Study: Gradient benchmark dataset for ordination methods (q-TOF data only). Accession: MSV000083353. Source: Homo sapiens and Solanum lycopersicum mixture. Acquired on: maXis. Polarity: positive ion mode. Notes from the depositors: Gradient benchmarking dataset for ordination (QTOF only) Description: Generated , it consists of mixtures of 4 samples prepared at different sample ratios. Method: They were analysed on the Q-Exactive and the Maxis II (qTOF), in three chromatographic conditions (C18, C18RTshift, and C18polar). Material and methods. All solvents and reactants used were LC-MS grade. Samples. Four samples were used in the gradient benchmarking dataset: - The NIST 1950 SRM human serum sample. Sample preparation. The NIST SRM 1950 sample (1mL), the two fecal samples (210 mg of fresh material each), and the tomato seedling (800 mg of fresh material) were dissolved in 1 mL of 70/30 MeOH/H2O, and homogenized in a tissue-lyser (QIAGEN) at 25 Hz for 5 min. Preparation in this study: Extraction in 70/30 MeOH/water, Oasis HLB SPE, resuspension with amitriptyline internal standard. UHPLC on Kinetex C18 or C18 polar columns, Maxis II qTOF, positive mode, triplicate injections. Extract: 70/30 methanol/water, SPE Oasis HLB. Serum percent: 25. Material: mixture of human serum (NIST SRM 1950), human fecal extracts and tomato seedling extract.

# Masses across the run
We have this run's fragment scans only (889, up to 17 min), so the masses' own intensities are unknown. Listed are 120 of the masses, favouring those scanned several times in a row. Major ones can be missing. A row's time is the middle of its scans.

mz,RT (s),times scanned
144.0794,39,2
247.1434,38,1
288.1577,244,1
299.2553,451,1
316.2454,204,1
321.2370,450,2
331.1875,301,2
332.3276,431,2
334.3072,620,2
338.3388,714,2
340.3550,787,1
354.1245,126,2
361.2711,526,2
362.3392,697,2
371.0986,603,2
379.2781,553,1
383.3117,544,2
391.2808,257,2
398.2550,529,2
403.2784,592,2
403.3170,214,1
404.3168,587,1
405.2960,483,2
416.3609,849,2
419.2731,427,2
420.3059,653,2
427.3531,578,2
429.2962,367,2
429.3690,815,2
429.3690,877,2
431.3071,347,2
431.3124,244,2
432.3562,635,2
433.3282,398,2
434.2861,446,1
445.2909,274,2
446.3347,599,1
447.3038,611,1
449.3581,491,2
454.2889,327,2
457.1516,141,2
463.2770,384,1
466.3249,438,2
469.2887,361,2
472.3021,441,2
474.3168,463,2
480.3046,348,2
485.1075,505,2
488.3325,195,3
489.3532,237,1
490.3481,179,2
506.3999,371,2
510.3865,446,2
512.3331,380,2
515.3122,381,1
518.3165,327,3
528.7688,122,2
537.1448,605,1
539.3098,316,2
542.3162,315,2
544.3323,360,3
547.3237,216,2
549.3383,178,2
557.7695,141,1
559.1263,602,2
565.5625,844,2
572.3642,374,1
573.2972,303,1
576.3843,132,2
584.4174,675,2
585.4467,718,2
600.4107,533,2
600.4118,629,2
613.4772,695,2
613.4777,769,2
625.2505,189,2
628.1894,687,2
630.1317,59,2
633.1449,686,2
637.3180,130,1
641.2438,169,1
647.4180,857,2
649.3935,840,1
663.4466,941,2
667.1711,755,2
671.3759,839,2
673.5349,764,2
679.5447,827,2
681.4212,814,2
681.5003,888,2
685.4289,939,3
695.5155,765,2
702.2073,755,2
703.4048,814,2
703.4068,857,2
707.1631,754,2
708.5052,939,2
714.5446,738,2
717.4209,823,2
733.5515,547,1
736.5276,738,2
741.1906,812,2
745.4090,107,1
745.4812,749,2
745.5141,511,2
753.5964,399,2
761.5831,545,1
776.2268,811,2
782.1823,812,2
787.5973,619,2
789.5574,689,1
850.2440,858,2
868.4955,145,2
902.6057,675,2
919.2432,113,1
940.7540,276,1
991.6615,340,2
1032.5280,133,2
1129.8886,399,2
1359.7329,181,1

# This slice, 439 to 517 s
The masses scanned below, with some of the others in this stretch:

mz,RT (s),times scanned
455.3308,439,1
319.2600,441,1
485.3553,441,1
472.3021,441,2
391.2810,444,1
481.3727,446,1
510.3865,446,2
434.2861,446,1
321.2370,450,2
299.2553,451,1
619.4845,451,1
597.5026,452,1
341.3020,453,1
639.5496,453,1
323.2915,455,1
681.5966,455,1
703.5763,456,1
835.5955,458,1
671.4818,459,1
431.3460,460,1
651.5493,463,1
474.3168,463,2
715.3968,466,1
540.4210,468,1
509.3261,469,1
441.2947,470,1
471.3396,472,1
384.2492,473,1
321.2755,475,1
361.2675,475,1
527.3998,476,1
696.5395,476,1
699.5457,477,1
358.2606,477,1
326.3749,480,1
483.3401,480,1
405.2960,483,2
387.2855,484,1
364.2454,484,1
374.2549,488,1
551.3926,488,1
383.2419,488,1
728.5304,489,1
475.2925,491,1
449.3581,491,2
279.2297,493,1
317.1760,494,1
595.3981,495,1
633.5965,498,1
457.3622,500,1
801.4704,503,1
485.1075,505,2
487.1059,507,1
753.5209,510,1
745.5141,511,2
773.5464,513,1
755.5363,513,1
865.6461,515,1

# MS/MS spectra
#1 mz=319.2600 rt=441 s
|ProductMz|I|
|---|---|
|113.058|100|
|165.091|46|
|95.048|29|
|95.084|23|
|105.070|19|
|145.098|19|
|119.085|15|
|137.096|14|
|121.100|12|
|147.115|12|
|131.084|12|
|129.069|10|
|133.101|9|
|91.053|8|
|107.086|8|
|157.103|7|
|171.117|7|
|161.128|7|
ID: Ion C21H35O2+, likely [M+H]+ of C21H34O2; structure open. Some main peaks are unassigned, so the spectrum may be mixed.

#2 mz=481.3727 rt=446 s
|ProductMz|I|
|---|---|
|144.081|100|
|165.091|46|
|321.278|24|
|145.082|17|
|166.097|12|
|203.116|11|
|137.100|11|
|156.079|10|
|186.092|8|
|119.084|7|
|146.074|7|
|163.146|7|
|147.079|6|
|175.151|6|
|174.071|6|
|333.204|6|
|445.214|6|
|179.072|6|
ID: Best ion formula, uncertain: C31H49N2O2+. This scan alone may not settle the call. Confidence 0.64.

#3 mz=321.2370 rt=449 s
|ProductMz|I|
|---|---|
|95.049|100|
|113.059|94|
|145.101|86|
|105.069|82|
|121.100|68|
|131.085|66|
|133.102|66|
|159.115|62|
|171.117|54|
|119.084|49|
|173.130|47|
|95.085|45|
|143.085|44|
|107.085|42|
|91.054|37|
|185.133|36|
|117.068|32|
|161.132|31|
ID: [M+Na]+ of C18H34O3; best candidate, uncertain: 10-Oxooctadecanoic acid, CCCCCCCCC(=O)CCCCCCCCC(=O)O. This ion alone may not settle the call. Confidence 0.58.

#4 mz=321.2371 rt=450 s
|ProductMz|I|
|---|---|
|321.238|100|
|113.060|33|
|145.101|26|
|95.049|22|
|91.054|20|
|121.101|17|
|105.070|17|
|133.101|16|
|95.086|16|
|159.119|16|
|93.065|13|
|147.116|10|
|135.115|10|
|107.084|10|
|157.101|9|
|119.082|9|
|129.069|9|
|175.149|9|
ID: Ion formula C18H34NaO3+; adduct and structure open. Confidence 0.98. Likely class: Fatty Acyls. This ion alone may not settle the call.

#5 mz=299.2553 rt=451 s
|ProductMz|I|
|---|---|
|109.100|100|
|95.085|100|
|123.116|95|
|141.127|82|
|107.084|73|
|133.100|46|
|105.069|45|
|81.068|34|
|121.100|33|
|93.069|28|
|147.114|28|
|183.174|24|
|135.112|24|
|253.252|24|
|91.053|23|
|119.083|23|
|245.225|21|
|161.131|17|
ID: Comes out with scan 3, and the two masses fit one molecule, C18H34O3, as [M+Na]+ there and [M+H]+ here. So this ion is probably C18H35O3+.
Ranked candidates for C18H34O3 [M+H]+: 10-Oxooctadecanoic acid, CCCCCCCCC(=O)CCCCCCCCC(=O)O (0.40); other (0.60)

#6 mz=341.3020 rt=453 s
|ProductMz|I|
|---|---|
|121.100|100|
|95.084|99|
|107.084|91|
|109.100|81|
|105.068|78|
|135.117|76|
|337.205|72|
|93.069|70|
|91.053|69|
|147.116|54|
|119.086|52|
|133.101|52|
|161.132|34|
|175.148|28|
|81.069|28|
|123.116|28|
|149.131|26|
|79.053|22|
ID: Best ion formula, uncertain: C21H41O3+. Confidence 0.86.
Ranked candidates for C21H40O3 [M+H]+: CCCCCC(O)CCC1C2CCC(O2)C1CCCCCCCO (0.10); CCCCCC(O)CCC1C2CC(CO2)C1CCCCCCCO (0.10); other (0.80)

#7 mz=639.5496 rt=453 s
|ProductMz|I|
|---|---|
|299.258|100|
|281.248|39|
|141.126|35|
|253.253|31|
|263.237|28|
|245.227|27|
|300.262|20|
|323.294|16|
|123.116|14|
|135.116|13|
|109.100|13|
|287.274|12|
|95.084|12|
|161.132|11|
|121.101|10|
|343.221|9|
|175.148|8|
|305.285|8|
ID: Small ions: 161.132 C12H17+, 135.116 C10H15+, 123.116 C9H15+, 121.101 C9H13+, 109.100 C8H13+. Candidate ion formulas, none certain: C39H75O6+, score 0.74. Top candidate: [M+H]+ of C39H74O6. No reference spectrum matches.

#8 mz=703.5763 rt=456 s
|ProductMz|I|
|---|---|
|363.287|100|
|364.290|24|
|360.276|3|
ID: Ion formula C42H80NaO6+; adduct and structure open. This ion alone may not settle the call. Confidence 0.93.

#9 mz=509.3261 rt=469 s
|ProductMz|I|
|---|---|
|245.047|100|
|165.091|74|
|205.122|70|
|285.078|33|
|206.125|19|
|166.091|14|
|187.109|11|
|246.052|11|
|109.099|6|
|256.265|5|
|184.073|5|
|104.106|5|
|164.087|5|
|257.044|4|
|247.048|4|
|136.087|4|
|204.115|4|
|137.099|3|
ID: Ion C29H49O5S+, likely [M+H]+ of C29H48O5S; structure open. Confidence 0.86.
Ranked candidates for C29H48O5S [M+H]+: Cc1c(C)c2c(c(C)c1OS(=O)(=O)O)CCC(C)(C=CCC(C)CCCC(C)CCCC(C)C)O2 (in silico) (0.10); other (0.90)

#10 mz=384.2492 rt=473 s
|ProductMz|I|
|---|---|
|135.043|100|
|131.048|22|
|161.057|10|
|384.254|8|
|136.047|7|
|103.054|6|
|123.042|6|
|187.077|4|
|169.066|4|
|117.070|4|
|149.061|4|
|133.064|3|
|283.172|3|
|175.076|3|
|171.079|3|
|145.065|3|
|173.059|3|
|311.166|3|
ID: Ion formula C24H34NO3+; adduct and structure open. Confidence 1.00. Likely class: Benzodioxoles.

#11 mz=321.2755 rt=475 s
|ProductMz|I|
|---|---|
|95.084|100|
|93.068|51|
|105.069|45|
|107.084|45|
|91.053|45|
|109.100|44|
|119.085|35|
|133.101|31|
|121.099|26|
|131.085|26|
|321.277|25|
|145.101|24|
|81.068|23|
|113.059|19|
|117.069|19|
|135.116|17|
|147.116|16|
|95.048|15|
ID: Ion formula C21H37O2+; adduct and structure open. This scan alone may not settle the call. Confidence 0.95.
Ranked candidates for C21H38O3 [M+H-H2O]+: 1,2-dihydroxyhenicosa-12,15-dien-4-one, CCCCCC=CCC=CCCCCCCCC(=O)CC(O)CO (0.08); other (0.92)

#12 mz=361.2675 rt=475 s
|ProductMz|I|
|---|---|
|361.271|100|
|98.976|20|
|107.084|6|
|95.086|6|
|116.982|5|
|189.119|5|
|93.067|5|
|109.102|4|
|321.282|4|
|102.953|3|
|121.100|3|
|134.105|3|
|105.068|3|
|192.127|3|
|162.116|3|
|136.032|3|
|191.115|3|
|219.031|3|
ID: Small ions: 95.086 C7H11+. No confident formula. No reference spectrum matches.

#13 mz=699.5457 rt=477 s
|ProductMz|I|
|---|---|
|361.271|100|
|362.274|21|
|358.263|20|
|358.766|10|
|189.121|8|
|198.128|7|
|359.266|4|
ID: Best ion formula, uncertain: C42H76NaO6+. Confidence 0.58.

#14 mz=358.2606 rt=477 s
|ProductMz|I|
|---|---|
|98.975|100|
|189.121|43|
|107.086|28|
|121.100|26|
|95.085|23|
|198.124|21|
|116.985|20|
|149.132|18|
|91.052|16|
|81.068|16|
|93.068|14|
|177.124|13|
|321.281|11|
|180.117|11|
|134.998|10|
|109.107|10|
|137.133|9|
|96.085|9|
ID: Small ions: 149.132 C11H17+, 137.133 C10H17+, 107.086 C8H11+, 95.085 C7H11+. No confident formula. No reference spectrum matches.

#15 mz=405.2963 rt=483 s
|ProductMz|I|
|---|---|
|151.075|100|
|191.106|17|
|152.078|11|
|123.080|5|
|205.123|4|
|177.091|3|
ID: Ion formula C25H41O4+; adduct and structure open. Confidence 1.00. Likely class: Prenol lipids.

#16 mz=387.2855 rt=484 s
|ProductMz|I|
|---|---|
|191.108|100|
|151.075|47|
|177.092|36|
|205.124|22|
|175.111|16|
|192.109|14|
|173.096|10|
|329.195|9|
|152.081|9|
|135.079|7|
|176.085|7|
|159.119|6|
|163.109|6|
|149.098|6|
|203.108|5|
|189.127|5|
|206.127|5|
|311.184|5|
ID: Best ion formula, uncertain: C25H39O3+. This scan alone may not settle the call.

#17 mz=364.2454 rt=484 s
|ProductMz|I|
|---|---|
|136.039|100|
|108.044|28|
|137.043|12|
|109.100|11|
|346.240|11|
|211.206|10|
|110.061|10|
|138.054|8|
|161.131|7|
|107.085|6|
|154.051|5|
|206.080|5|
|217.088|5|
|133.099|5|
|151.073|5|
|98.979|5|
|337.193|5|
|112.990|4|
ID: Ion C21H34NO4+, likely [M+H]+ of C21H33NO4; structure open. Confidence 0.91. Likely class: Benzene and substituted derivatives.
Ranked candidates for C21H33NO4 [M+H]+: 2-hydroxy-5-(tetradecanoylamino)benzoic acid, CCCCCCCCCCCCCC(=O)Nc1ccc(O)c(C(=O)O)c1 (0.42); other (0.58)

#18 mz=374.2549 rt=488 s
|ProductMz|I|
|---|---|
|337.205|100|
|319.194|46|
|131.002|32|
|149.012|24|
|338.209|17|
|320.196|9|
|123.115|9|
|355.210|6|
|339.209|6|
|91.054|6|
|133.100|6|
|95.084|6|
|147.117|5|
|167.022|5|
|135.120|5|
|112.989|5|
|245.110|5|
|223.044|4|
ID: Small ions: 147.117 C11H15+, 91.054 C7H7+. No confident formula. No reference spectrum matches.

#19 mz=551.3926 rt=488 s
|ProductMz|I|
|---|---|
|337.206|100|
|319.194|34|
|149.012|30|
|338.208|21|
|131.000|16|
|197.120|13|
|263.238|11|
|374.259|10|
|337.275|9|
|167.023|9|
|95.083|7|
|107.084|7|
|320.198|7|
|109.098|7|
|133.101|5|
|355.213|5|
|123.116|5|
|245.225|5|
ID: Small ions: 133.101 C10H13+, 123.116 C9H15+. No confident formula. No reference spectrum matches.

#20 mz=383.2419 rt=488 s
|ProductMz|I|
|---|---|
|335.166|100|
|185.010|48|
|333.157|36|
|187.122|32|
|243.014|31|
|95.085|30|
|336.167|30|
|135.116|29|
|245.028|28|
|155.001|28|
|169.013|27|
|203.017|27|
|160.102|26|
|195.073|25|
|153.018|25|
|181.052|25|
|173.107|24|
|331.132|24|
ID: Small ions: 173.107 C11H13N2+, 135.116 C10H15+, 95.085 C7H11+. No confident formula. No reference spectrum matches.

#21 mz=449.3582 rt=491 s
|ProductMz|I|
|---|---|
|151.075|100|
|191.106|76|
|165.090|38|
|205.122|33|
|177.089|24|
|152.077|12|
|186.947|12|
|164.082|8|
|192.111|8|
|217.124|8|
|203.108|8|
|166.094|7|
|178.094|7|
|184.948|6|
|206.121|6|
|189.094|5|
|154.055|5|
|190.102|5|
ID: Candidate ion formulas, none certain: C28H49O4+, score 0.70. Top candidate: [M+H]+ of C28H48O4. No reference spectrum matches.

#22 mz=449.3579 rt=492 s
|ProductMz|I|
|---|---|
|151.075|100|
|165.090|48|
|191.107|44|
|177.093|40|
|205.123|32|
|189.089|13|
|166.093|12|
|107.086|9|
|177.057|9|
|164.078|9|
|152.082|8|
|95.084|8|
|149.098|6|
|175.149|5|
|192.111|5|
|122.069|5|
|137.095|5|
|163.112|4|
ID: Ion C28H49O4+, likely [M+H]+ of C28H48O4; structure open. Confidence 0.89. Likely class: Prenol lipids. This scan alone may not settle the call.

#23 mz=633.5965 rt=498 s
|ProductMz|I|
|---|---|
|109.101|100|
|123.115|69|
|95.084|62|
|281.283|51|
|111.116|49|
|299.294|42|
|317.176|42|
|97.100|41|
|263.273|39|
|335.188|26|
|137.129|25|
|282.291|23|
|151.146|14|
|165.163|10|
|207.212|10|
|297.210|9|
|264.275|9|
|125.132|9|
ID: Small ions: 165.163 C12H21+, 125.132 C9H17+, 111.116 C8H15+, 109.101 C8H13+, 97.100 C7H13+. No confident formula. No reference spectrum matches.

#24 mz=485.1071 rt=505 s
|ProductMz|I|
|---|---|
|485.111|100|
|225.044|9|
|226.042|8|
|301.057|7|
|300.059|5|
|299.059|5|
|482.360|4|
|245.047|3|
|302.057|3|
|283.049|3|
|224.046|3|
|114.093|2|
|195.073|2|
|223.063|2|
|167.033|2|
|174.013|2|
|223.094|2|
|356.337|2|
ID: Likely siloxane background ion. Confidence 0.90.

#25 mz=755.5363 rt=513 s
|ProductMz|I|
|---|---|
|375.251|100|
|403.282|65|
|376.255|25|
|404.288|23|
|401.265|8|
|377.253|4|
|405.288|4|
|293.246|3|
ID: Candidate ion formulas, none certain: C41H75N2O10+, score 0.11. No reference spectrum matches.

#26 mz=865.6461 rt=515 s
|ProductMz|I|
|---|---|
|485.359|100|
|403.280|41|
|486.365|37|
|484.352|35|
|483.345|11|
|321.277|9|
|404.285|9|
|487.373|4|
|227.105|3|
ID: [2M+H]+ of C27H44O4; a weak lead is Chlorogenin, CC1CCC2(OC1)OC1CC3C4CC(O)C5CC(O)CCC5(C)C4CCC3(C)C1C2C or something close to it. This ion alone may not settle the call. Confidence 0.64.

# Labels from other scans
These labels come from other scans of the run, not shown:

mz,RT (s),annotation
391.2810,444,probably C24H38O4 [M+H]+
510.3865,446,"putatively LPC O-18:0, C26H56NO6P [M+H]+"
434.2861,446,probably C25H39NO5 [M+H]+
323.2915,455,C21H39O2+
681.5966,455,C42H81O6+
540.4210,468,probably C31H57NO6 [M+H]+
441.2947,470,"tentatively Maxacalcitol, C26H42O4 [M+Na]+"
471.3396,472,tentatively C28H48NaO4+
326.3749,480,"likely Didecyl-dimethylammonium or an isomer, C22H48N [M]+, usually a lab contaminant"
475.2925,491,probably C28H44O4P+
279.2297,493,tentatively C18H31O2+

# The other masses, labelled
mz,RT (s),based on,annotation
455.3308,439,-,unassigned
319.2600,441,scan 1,probably C21H34O2 [M+H]+ (the spectrum may be mixed)
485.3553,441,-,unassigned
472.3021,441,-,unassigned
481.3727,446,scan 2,tentatively C31H49N2O2+
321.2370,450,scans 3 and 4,"tentatively 10-Oxooctadecanoic acid, C18H34O3 [M+Na]+"
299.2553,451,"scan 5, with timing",probably [M+H]+ of the molecule that gives 321.2370 (tentatively 10-Oxooctadecanoic acid)
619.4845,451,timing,probably [2M+Na]+ of the molecule that gives 321.2370 (tentatively 10-Oxooctadecanoic acid)
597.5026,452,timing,probably [2M+H]+ of the molecule that gives 321.2370 (tentatively 10-Oxooctadecanoic acid)
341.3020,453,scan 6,tentatively C21H41O3+
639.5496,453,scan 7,unassigned
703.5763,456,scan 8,probably C42H80NaO6+
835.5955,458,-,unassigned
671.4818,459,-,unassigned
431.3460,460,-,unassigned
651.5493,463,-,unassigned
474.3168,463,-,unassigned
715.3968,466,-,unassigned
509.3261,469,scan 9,probably C29H48O5S [M+H]+
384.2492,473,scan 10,C24H34NO3+
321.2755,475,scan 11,probably C21H37O2+
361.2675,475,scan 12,unassigned
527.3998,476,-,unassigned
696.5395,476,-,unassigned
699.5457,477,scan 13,tentatively C42H76NaO6+
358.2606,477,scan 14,unassigned
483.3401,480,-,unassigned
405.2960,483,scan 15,C25H41O4+
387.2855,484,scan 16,tentatively C25H39O3+
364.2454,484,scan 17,probably C21H33NO4 [M+H]+
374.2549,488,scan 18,unassigned
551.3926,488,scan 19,unassigned
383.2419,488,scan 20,unassigned
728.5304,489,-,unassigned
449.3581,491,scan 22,probably C28H48O4 [M+H]+
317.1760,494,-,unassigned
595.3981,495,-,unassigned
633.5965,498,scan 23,unassigned
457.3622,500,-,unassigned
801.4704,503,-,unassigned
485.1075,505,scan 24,probably a siloxane background ion
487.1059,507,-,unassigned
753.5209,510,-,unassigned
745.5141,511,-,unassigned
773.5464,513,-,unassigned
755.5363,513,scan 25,unassigned
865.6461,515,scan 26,"tentatively Chlorogenin or an isomer, C27H44O4 [2M+H]+"

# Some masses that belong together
- At 450 s, 4 masses probably come from one molecule, tentatively 10-Oxooctadecanoic acid (C18H34O3): 321.2370 [M+Na]+, 299.2553 [M+H]+, 597.5026 [2M+H]+ and 619.4845 [2M+Na]+.